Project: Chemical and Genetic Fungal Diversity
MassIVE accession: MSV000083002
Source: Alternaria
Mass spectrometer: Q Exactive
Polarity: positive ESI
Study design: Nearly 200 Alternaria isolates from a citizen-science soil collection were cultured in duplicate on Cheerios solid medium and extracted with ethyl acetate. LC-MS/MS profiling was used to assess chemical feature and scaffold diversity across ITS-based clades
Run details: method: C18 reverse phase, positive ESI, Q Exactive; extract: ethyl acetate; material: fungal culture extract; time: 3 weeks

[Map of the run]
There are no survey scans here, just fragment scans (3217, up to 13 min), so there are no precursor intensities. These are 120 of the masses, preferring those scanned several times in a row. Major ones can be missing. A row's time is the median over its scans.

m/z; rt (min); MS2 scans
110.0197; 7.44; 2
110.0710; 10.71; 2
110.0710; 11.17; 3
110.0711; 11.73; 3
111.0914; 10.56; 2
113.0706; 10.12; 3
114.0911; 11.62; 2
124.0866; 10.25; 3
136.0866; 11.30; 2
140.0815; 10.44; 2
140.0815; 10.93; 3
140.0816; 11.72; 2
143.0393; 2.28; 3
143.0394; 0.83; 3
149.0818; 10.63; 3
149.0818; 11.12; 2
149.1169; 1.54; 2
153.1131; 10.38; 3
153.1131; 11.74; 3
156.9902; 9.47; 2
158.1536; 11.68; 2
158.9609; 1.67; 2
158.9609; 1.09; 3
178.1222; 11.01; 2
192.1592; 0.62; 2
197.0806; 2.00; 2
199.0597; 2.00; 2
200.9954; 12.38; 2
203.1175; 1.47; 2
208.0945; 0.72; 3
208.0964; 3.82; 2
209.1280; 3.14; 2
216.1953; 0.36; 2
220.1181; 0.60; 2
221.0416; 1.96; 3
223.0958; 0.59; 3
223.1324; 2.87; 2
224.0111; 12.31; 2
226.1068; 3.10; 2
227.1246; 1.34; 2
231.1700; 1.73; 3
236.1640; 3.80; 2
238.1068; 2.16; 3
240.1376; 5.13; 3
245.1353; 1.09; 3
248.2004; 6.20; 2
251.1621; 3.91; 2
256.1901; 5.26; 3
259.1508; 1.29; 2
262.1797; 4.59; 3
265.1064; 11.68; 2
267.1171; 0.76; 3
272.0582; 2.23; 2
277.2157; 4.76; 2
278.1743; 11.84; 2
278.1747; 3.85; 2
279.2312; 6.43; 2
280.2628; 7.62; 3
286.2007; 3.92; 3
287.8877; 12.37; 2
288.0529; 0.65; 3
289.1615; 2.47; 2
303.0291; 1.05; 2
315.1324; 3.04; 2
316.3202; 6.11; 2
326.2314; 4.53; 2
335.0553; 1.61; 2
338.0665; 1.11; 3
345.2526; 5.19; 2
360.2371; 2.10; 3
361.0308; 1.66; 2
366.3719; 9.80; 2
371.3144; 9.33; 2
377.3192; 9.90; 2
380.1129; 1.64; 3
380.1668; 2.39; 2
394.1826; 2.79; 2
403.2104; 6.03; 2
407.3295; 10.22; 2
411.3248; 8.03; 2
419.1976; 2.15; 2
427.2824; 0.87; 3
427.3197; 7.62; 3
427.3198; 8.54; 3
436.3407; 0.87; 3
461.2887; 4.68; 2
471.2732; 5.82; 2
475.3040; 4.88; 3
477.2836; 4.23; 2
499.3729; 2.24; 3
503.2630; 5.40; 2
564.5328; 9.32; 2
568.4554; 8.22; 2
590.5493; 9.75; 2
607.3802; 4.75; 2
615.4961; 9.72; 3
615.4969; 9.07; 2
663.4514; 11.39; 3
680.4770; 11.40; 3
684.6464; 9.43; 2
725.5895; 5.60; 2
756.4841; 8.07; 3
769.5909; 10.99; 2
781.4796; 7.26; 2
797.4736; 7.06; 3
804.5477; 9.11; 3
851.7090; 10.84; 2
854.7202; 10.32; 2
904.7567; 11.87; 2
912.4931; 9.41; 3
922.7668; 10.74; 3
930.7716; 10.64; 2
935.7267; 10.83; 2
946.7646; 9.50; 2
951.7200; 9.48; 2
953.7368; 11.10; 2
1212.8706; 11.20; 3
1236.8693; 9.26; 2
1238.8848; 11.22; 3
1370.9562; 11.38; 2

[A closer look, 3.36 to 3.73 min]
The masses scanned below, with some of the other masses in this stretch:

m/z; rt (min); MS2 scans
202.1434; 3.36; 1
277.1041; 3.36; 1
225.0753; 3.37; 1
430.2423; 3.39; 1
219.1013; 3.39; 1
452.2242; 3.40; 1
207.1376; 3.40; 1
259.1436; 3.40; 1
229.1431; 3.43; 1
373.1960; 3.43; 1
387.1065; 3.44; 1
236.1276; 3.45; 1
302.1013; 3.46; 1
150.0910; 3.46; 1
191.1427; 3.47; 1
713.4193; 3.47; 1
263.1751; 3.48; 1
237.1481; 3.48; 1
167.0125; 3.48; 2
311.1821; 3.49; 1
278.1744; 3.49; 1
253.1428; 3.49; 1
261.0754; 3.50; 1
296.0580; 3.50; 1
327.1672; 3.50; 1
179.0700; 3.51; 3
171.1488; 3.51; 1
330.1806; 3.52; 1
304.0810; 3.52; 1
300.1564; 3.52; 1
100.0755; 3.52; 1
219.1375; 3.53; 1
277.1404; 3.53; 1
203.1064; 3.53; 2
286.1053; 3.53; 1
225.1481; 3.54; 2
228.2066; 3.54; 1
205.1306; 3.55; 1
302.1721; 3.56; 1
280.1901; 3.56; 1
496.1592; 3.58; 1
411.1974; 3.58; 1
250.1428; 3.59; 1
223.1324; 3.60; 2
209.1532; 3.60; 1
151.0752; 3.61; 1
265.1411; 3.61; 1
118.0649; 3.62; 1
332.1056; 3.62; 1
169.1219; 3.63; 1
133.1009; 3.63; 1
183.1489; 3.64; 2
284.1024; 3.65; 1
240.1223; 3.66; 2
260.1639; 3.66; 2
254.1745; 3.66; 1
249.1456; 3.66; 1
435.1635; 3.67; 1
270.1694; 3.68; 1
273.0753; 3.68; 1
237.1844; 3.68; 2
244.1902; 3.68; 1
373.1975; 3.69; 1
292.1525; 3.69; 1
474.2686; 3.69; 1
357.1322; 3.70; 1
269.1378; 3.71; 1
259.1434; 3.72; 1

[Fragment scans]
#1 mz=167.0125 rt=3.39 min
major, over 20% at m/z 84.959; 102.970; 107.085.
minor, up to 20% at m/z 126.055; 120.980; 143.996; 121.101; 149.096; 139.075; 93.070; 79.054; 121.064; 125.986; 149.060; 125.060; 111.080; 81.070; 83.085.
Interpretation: Reads as calcium adduct ion (CaC5H7N2O2+). Confidence 0.54.

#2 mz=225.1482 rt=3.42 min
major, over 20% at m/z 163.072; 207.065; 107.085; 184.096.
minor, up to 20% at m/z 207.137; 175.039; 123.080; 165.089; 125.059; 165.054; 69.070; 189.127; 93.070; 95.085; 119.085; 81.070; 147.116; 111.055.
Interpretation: Likely formula C13H20O3 ([M+H]+, ion C13H21O3+).

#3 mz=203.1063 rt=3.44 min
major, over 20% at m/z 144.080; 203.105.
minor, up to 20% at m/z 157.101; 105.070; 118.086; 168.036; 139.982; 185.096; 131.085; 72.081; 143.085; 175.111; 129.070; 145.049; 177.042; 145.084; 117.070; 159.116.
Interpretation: Composition C13H15O2+; not identified further. This scan alone may not settle the call. Some main peaks are unassigned, so the spectrum may be mixed.

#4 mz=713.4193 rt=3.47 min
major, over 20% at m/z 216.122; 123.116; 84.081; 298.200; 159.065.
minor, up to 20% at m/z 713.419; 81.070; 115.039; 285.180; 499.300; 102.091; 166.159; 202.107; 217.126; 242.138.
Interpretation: Best ion formula, uncertain: C36H61N2O12+. Confidence 0.67.
Annotated peaks: 713.419 = C36H61N2O12+ precursor | 499.300 = C25H43N2O8+ | 298.200 = C16H28NO4+ | 285.180 = C14H25N2O4+ | 242.138 = C12H20NO4+ | 216.122 = C10H18NO4+ | 202.107 = C9H16NO4+ | 166.159 = C11H20N+ | 159.065 = C7H11O4+ | 123.116 = C9H15+ | 115.039 = C5H7O3+ | 102.091 = C5H12NO+ | 84.081 = C5H10N+ | 81.070 = C6H9+

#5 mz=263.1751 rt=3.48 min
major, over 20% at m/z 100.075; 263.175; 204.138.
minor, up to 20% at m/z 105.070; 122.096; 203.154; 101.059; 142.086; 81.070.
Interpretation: Likely formula C15H22N2O2 ([M+H]+, ion C15H23N2O2+). Confidence 0.94. Likely class: Benzene and substituted derivatives.
Annotated peaks: 263.175 = C15H23N2O2+ precursor | 204.138 = C13H18NO+ loss of C2H5NO | 203.154 = C13H19N2+ loss of C2H4O2 | 142.086 = C7H12NO2+ | 122.096 = C8H12N+ | 105.070 = C8H9+ | 101.059 = C5H9O2+ | 100.075 = C5H10NO+ | 81.070 = C6H9+
Ranked candidates for C15H22N2O2 [M+H]+: CC(=O)NCCCCC(=O)NCCc1ccccc1 (in silico) (0.20) | something else (0.80)

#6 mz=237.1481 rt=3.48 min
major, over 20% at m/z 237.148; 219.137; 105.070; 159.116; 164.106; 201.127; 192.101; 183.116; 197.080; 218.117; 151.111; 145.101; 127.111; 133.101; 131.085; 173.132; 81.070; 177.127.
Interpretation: Composition C14H21O3+; not identified further. Confidence 1.00.
Annotated peaks: 237.148 = C14H21O3+ precursor | 219.137 = C14H19O2+ loss of H2O | 201.127 = C14H17O+ loss of 2 H2O | 183.116 = C14H15+ loss of 3 H2O | 177.127 = C12H17O+ loss of C2H4O2 | 173.132 = C13H17+ loss of CH2O2 + H2O | 159.116 = C12H15+ loss of C2H6O3 | 151.111 = C10H15O+ loss of C4H6O2 | 145.101 = C11H13+ loss of C3H8O3 | 133.101 = C10H13+ | 131.085 = C10H11+ | 127.111 = C8H15O+ | 105.070 = C8H9+ | 81.070 = C6H9+

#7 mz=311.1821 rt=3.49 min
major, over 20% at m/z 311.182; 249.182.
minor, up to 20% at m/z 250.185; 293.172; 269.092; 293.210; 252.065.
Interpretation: Likely formula C15H28O5 ([M+Na]+, ion C15H28NaO5+). Confidence 0.98.
Annotated peaks: 311.182 = C15H28NaO5+ precursor | 293.172 = C15H26NaO4+ loss of H2O | 249.182 = C14H26NaO2+ loss of CH2O3
Ranked candidates for C15H28O5 [M+Na]+: 3-hydroxypentadecanedioic acid, O=C(O)CCCCCCCCCCCC(O)CC(=O)O (0.18) | something else (0.82)

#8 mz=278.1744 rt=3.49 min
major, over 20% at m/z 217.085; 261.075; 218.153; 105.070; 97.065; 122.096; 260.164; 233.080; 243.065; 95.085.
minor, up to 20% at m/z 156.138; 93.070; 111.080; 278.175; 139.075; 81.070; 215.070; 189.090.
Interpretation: Composition C16H24NO3+; not identified further. Confidence 0.94.
Annotated peaks: 278.175 = C16H24NO3+ precursor | 260.164 = C16H22NO2+ loss of H2O | 218.153 = C14H20NO+ loss of C2H4O2 | 189.090 = C12H13O2+ loss of C4H11NO | 156.138 = C9H18NO+ | 139.075 = C8H11O2+ | 122.096 = C8H12N+ | 111.080 = C7H11O+ | 105.070 = C8H9+ | 97.065 = C6H9O+ | 95.085 = C7H11+ | 93.070 = C7H9+ | 81.070 = C6H9+

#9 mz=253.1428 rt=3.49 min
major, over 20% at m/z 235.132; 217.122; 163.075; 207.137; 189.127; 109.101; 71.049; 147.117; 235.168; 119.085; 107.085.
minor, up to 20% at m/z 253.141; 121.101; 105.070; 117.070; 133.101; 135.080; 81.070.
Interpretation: Likely formula C14H20O4 ([M+H]+, ion C14H21O4+). Confidence 0.94.
Annotated peaks: 253.141 = C14H21O4+ precursor | 235.132 = C14H19O3+ loss of H2O | 217.122 = C14H17O2+ loss of 2 H2O | 207.137 = C13H19O2+ loss of CH2O2 | 189.127 = C13H17O+ loss of CH2O2 + H2O | 163.075 = C10H11O2+ loss of C4H10O2 | 147.117 = C11H15+ | 135.080 = C9H11O+ | 133.101 = C10H13+ | 119.085 = C9H11+ | 117.070 = C9H9+ | 109.101 = C8H13+ | 107.085 = C8H11+ | 105.070 = C8H9+ | 81.070 = C6H9+ | 71.049 = C4H7O+

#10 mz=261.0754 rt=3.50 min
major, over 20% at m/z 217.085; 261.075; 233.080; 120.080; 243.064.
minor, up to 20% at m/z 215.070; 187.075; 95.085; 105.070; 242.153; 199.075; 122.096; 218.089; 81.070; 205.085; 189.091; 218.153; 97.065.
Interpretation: Level 4: C14H13O5+.
Annotated peaks: 261.075 = C14H13O5+ precursor | 243.064 = C14H11O4+ loss of H2O | 233.080 = C13H13O4+ loss of CO | 217.085 = C13H13O3+ loss of CO2 | 215.070 = C13H11O3+ loss of CH2O2 | 205.085 = C12H13O3+ loss of C2O2 | 199.075 = C13H11O2+ loss of CH2O3 | 189.091 = C12H13O2+ loss of C2O3 | 187.075 = C12H11O2+ loss of C2H2O3 | 105.070 = C8H9+ | 97.065 = C6H9O+ | 81.070 = C6H9+

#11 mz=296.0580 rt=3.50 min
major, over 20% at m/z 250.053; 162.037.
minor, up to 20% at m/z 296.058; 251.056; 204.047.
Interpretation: Likely formula C13H13NO5S ([M+H]+, ion C13H14NO5S+). Confidence 0.90. Likely class: Indoles and derivatives.
Annotated peaks: 296.058 = C13H14NO5S+ precursor | 250.053 = C12H12NO3S+ loss of CH2O2 | 204.047 = C11H10NOS+ loss of C2H4O4 | 162.037 = C9H8NS+
Ranked candidates for C13H13NO5S [M+H]+: O=C(O)Cc1c(SCC(O)C(=O)O)[nH]c2ccccc12 (in silico) (0.15) | something else (0.85)

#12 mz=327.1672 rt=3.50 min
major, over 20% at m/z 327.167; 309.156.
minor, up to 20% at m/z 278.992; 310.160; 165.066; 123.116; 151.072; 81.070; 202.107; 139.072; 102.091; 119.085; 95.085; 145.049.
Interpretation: Likely formula C17H24N2O3 ([M+Na]+, ion C17H24N2NaO3+). Confidence 0.78.
Annotated peaks: 327.167 = C17H24N2NaO3+ precursor | 309.156 = C17H22N2NaO2+ loss of H2O | 165.066 = C8H9N2O2+ | 151.072 = C7H12NaO2+ | 139.072 = C6H12NaO2+ | 123.116 = C9H15+ | 119.085 = C9H11+ | 102.091 = C5H12NO+ | 95.085 = C7H11+ | 81.070 = C6H9+

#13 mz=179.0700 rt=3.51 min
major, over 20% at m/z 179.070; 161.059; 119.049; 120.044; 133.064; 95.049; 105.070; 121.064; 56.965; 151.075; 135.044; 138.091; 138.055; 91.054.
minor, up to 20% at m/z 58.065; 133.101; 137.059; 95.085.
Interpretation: Likely formula C10H10O3 ([M+H]+, ion C10H11O3+). Confidence 0.88.
Annotated peaks: 179.070 = C10H11O3+ precursor | 161.059 = C10H9O2+ loss of H2O | 151.075 = C9H11O2+ loss of CO | 137.059 = C8H9O2+ loss of C2H2O | 135.044 = C8H7O2+ loss of C2H4O | 133.064 = C9H9O+ loss of CH2O2 | 121.064 = C8H9O+ loss of C2H2O2 | 119.049 = C8H7O+ loss of C2H4O2 | 105.070 = C8H9+ loss of C2H2O3 | 95.085 = C7H11+ loss of C3O3 | 95.049 = C6H7O+ loss of C4H4O2 | 91.054 = C7H7+ loss of C3H4O3

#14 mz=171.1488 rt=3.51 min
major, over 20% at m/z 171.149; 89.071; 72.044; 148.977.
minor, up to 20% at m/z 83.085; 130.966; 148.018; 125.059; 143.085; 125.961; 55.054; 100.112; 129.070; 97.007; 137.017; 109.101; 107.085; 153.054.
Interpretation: Likely formula C9H18N2O ([M+H]+, ion C9H19N2O+). Confidence 0.86.
Annotated peaks: 171.149 = C9H19N2O+ precursor | 109.101 = C8H13+ loss of CH6N2O | 107.085 = C8H11+ | 100.112 = C6H14N+ loss of C3H5NO | 89.071 = C3H9N2O+ loss of C6H10 | 83.085 = C6H11+ loss of C3H8N2O | 72.044 = C3H6NO+ loss of C6H13N | 55.054 = C4H7+
Ranked candidates for C9H18N2O [M+H]+: 3-Cyclohexyl-1,1-dimethylurea, CN(C)C(=O)NC1CCCCC1 (0.48) | something else (0.52)

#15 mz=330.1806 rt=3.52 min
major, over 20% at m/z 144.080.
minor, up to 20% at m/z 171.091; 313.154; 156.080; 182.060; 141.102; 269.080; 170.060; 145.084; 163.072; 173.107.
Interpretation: Likely formula C18H23N3O3 ([M+H]+, ion C18H24N3O3+). Confidence 0.98. Likely class: Carboxylic acids and derivatives.
Annotated peaks: 313.154 = C18H21N2O3+ loss of NH3 | 182.060 = C12H8NO+ | 173.107 = C11H13N2+ | 171.091 = C11H11N2+ | 170.060 = C11H8NO+ | 156.080 = C11H10N+ | 144.080 = C10H10N+ | 141.102 = C7H13N2O+
Ranked candidates for C18H23N3O3 [M+H]+: CC(C)CC(NC(=O)C1Cc2c([nH]c3ccccc23)CN1)C(=O)O (in silico) (0.10) | CCC(C)C(NC(=O)C1Cc2c([nH]c3ccccc23)CN1)C(=O)O (in silico) (0.03) | something else (0.87)

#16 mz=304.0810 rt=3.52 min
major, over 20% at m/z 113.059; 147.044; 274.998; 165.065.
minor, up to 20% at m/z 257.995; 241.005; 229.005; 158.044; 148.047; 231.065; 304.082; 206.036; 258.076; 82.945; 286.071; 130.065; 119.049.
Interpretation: Composition C15H14NO6+; not identified further. Confidence 0.98.
Annotated peaks: 304.082 = C15H14NO6+ precursor | 286.071 = C15H12NO5+ loss of H2O | 258.076 = C14H12NO4+ loss of CH2O2 | 231.065 = C13H11O4+ loss of C2H3NO2 | 158.044 = C6H8NO4+ | 147.044 = C9H7O2+ | 130.065 = C9H8N+ | 119.049 = C8H7O+ | 113.059 = C6H9O2+

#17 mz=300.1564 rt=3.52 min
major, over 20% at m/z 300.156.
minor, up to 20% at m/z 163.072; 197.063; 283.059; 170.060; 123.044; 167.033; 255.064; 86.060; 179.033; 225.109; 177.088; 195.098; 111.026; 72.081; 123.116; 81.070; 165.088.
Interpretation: Likely formula C16H23NO3 ([M+Na]+, ion C16H23NNaO3+).

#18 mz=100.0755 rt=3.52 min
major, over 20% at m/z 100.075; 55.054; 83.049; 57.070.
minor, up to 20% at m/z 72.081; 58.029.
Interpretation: Composition C5H10NO+; not identified further. Confidence 1.00.
Annotated peaks: 100.075 = C5H10NO+ precursor | 83.049 = C5H7O+ loss of NH3 | 72.081 = C4H10N+ loss of CO | 58.029 = C2H4NO+ loss of C3H6 | 57.070 = C4H9+ loss of HNCO | 55.054 = C4H7+ loss of CH3NO

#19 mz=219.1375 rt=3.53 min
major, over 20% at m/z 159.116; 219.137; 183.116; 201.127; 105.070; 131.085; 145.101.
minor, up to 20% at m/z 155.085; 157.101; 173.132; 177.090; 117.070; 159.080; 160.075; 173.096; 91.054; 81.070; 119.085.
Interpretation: Composition C14H19O2+; not identified further. Confidence 1.00.
Annotated peaks: 219.137 = C14H19O2+ precursor | 201.127 = C14H17O+ loss of H2O | 183.116 = C14H15+ loss of 2 H2O | 177.090 = C11H13O2+ loss of C3H6 | 173.132 = C13H17+ loss of CH2O2 | 173.096 = C12H13O+ loss of C2H6O | 159.116 = C12H15+ loss of C2H4O2 | 159.080 = C11H11O+ loss of C3H8O | 157.101 = C12H13+ loss of C2H6O2 | 155.085 = C12H11+ | 145.101 = C11H13+ loss of C3H6O2 | 131.085 = C10H11+ loss of C4H8O2 | 119.085 = C9H11+ | 117.070 = C9H9+ | 105.070 = C8H9+ | 91.054 = C7H7+ | 81.070 = C6H9+

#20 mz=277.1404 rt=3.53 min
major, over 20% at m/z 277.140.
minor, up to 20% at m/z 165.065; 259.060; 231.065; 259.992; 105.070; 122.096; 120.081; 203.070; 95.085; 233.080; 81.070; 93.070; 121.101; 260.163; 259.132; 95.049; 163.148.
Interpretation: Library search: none. No confident formula. Small ions: 163.148 C12H19+, 122.096 C8H12N+, 120.081 C8H10N+, 105.070 C8H9+, 95.085 C7H11+, 95.049 C6H7O+, 93.070 C7H9+, 81.070 C6H9+. Commonly read as 120.081 (phenylalanine immonium), though other structures fit.

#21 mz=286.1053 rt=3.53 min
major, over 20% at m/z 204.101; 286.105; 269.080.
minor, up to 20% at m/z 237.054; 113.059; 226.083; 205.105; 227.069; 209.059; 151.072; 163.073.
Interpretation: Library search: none. No confident formula. Mass differences fit C2H4O2 to 226.083. Small ions: 113.059 C6H9O2+.

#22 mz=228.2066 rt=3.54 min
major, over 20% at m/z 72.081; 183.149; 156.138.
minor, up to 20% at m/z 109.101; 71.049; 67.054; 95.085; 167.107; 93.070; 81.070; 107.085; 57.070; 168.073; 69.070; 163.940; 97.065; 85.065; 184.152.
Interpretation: Composition C12H26N3O+; not identified further. This scan alone may not settle the call. Confidence 0.94.
Annotated peaks: 183.149 = C10H19N2O+ loss of C2H7N | 156.138 = C9H18NO+ loss of C3H8N2 | 109.101 = C8H13+ | 107.085 = C8H11+ | 97.065 = C6H9O+ | 95.085 = C7H11+ | 93.070 = C7H9+ | 85.065 = C5H9O+ | 81.070 = C6H9+ | 72.081 = C4H10N+ | 71.049 = C4H7O+ | 69.070 = C5H9+ | 67.054 = C5H7+ | 57.070 = C4H9+

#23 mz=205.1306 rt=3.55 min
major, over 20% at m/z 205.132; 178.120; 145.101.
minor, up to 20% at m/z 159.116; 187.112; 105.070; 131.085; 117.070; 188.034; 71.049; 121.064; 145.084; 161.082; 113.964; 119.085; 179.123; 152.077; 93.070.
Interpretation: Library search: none. No confident formula. Mass differences fit HCN to 178.120. Small ions: 93.070 C7H9+, 71.049 C4H7O+.

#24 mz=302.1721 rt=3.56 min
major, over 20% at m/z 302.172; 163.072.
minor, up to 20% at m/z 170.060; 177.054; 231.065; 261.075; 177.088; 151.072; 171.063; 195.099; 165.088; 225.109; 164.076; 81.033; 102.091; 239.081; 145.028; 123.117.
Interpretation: Best ion formula, uncertain: C16H25NNaO3+. Confidence 0.86.
Annotated peaks: 302.172 = C16H25NNaO3+ precursor | 195.099 = C9H16NaO3+ | 177.088 = C9H14NaO2+ | 177.054 = C10H9O3+ | 165.088 = C8H14NaO2+ | 163.072 = C8H12NaO2+ | 151.072 = C7H12NaO2+ | 145.028 = C9H5O2+ | 123.117 = C9H15+ | 102.091 = C5H12NO+ | 81.033 = C5H5O+

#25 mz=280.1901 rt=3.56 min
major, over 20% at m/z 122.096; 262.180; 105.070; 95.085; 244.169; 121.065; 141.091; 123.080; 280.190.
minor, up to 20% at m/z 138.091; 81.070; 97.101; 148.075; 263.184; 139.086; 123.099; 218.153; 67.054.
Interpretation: Likely formula C16H25NO3 ([M+H]+, ion C16H26NO3+). Confidence 0.85.
Annotated peaks: 280.190 = C16H26NO3+ precursor | 262.180 = C16H24NO2+ loss of H2O | 244.169 = C16H22NO+ loss of 2 H2O | 218.153 = C14H20NO+ loss of C2H6O2 | 148.075 = C9H10NO+ | 141.091 = C8H13O2+ | 138.091 = C8H12NO+ | 123.080 = C8H11O+ | 122.096 = C8H12N+ | 121.065 = C8H9O+ | 105.070 = C8H9+ | 97.101 = C7H13+ | 95.085 = C7H11+ | 81.070 = C6H9+ | 67.054 = C5H7+

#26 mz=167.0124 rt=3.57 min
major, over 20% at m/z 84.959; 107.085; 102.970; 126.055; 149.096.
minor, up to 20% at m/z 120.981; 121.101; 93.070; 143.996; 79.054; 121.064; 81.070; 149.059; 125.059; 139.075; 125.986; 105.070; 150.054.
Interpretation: Reads as inorganic or metal-containing ion. This scan alone may not settle the call. Confidence 0.78.

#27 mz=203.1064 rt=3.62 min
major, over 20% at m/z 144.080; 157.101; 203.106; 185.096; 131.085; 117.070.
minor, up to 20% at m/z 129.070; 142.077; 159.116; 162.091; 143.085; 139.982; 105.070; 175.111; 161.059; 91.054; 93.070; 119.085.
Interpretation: Composition C13H15O2+; not identified further. Confidence 1.00.
Annotated peaks: 203.106 = C13H15O2+ precursor | 185.096 = C13H13O+ loss of H2O | 175.111 = C12H15O+ loss of CO | 161.059 = C10H9O2+ loss of C3H6 | 159.116 = C12H15+ loss of CO2 | 157.101 = C12H13+ loss of CH2O2 | 143.085 = C11H11+ loss of C2H4O2 | 142.077 = C11H10+• | 131.085 = C10H11+ loss of C3H4O2 | 129.070 = C10H9+ loss of C3H6O2 | 119.085 = C9H11+ loss of C4H4O2 | 117.070 = C9H9+ loss of C4H6O2 | 105.070 = C8H9+ loss of C5H6O2 | 93.070 = C7H9+ | 91.054 = C7H7+

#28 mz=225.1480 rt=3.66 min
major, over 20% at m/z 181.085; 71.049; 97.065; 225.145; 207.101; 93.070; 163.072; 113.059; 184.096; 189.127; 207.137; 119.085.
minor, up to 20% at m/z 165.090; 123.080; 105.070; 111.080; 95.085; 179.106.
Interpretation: Composition C13H21O3+; not identified further. Confidence 0.99.
Annotated peaks: 207.137 = C13H19O2+ loss of H2O | 189.127 = C13H17O+ loss of 2 H2O | 181.085 = C10H13O3+ loss of C3H8 | 179.106 = C11H15O2+ loss of C2H6O | 165.090 = C10H13O2+ loss of C3H8O | 123.080 = C8H11O+ | 119.085 = C9H11+ | 113.059 = C6H9O2+ | 111.080 = C7H11O+ | 105.070 = C8H9+ | 97.065 = C6H9O+ | 95.085 = C7H11+ | 93.070 = C7H9+ | 71.049 = C4H7O+

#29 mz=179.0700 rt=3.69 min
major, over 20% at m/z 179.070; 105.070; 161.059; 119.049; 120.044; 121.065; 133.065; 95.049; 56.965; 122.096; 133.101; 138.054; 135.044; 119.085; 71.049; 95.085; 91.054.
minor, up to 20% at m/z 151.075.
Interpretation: Likely formula C10H10O3 ([M+H]+, ion C10H11O3+). Confidence 0.86.
Annotated peaks: 179.070 = C10H11O3+ precursor | 161.059 = C10H9O2+ loss of H2O | 151.075 = C9H11O2+ loss of CO | 135.044 = C8H7O2+ loss of C2H4O | 133.065 = C9H9O+ loss of CH2O2 | 121.065 = C8H9O+ loss of C2H2O2 | 119.049 = C8H7O+ loss of C2H4O2 | 105.070 = C8H9+ loss of C2H2O3 | 95.085 = C7H11+ loss of C3O3 | 95.049 = C6H7O+ loss of C4H4O2 | 91.054 = C7H7+ loss of C3H4O3 | 71.049 = C4H7O+

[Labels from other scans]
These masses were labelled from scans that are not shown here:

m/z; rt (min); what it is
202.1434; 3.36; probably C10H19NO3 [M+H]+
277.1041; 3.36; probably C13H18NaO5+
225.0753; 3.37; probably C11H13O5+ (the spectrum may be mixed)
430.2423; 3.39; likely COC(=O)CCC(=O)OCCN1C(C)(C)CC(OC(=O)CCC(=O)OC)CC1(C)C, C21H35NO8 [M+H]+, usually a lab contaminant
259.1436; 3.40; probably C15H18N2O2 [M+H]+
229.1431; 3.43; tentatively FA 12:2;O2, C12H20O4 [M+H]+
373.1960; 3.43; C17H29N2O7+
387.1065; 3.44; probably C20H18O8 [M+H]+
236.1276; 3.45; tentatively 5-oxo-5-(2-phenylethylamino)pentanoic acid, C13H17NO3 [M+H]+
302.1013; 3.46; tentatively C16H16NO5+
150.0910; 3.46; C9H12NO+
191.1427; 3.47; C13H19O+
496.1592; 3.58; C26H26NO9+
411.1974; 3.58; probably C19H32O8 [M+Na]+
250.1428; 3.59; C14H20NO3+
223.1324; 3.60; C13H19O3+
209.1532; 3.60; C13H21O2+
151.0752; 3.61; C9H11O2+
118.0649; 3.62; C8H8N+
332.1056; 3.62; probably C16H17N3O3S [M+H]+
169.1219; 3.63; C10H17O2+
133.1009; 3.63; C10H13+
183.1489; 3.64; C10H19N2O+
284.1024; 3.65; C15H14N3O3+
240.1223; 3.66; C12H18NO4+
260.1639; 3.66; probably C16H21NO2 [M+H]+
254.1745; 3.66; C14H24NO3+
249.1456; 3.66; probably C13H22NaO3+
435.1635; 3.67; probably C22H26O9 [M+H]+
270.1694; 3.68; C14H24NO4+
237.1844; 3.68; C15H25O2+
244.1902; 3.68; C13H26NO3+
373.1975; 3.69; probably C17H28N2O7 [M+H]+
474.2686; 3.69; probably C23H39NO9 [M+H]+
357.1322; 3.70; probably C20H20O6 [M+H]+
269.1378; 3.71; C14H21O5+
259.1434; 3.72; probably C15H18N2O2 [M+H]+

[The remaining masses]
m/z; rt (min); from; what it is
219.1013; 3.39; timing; probably [M+H-NH3]+ of the molecule that gives 236.1276 (tentatively 5-oxo-5-(2-phenylethylamino)pentanoic acid)
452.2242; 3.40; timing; probably [M+Na]+ of the molecule that gives 430.2423 (C21H35NO8), usually a lab contaminant
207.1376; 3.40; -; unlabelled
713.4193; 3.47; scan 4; tentatively C36H61N2O12+
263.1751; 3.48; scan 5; probably C15H22N2O2 [M+H]+
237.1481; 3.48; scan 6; C14H21O3+
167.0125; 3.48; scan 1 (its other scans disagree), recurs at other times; probably a calcium adduct ion (perhaps background, or a peak's tail)
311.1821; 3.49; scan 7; probably C15H28O5 [M+Na]+
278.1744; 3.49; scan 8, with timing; probably [M+H]+ of the molecule that gives 300.1564 (C16H23NO3)
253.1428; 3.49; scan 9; probably C14H20O4 [M+H]+
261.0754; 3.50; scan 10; C14H13O5+
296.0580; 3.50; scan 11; probably C13H13NO5S [M+H]+
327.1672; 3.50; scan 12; probably C17H24N2O3 [M+Na]+
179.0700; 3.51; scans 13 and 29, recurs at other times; probably C10H10O3 [M+H]+ (perhaps background, or a peak's tail)
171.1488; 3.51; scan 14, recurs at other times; probably C9H18N2O [M+H]+ (perhaps background, or a peak's tail)
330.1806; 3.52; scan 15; probably C18H23N3O3 [M+H]+
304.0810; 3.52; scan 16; C15H14NO6+
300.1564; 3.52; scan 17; probably C16H23NO3 [M+Na]+
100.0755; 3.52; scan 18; C5H10NO+
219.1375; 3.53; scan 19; C14H19O2+
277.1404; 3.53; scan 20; unlabelled
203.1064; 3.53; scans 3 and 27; probably C13H15O2+ (the spectrum may be mixed)
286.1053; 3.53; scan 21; unlabelled
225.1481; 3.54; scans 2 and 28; probably C13H20O3 [M+H]+
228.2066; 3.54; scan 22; probably C12H26N3O+
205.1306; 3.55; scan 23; unlabelled
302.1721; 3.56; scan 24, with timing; probably [M+Na]+ of the molecule that gives 280.1901 (C16H25NO3)
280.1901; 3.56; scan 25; probably C16H25NO3 [M+H]+
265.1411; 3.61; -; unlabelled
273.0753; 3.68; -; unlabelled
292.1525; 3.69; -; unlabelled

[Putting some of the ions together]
- At 3.39 min, 2 masses probably come from one molecule, likely COC(=O)CCC(=O)OCCN1C(C)(C)CC(OC(=O)CCC(=O)OC)CC1(C)C (C21H35NO8), usually a lab contaminant: 430.2423 [M+H]+ and 452.2242 [M+Na]+.
- At 3.45 min, 2 masses probably come from one molecule, tentatively 5-oxo-5-(2-phenylethylamino)pentanoic acid (C13H17NO3): 236.1276 [M+H]+ and 219.1013 [M+H-NH3]+.
- At 3.52 min, 2 masses probably come from one molecule, C16H23NO3: 300.1564 [M+Na]+ and 278.1744 [M+H]+.
- At 3.56 min, 2 masses probably come from one molecule, C16H25NO3: 280.1901 [M+H]+ and 302.1721 [M+Na]+.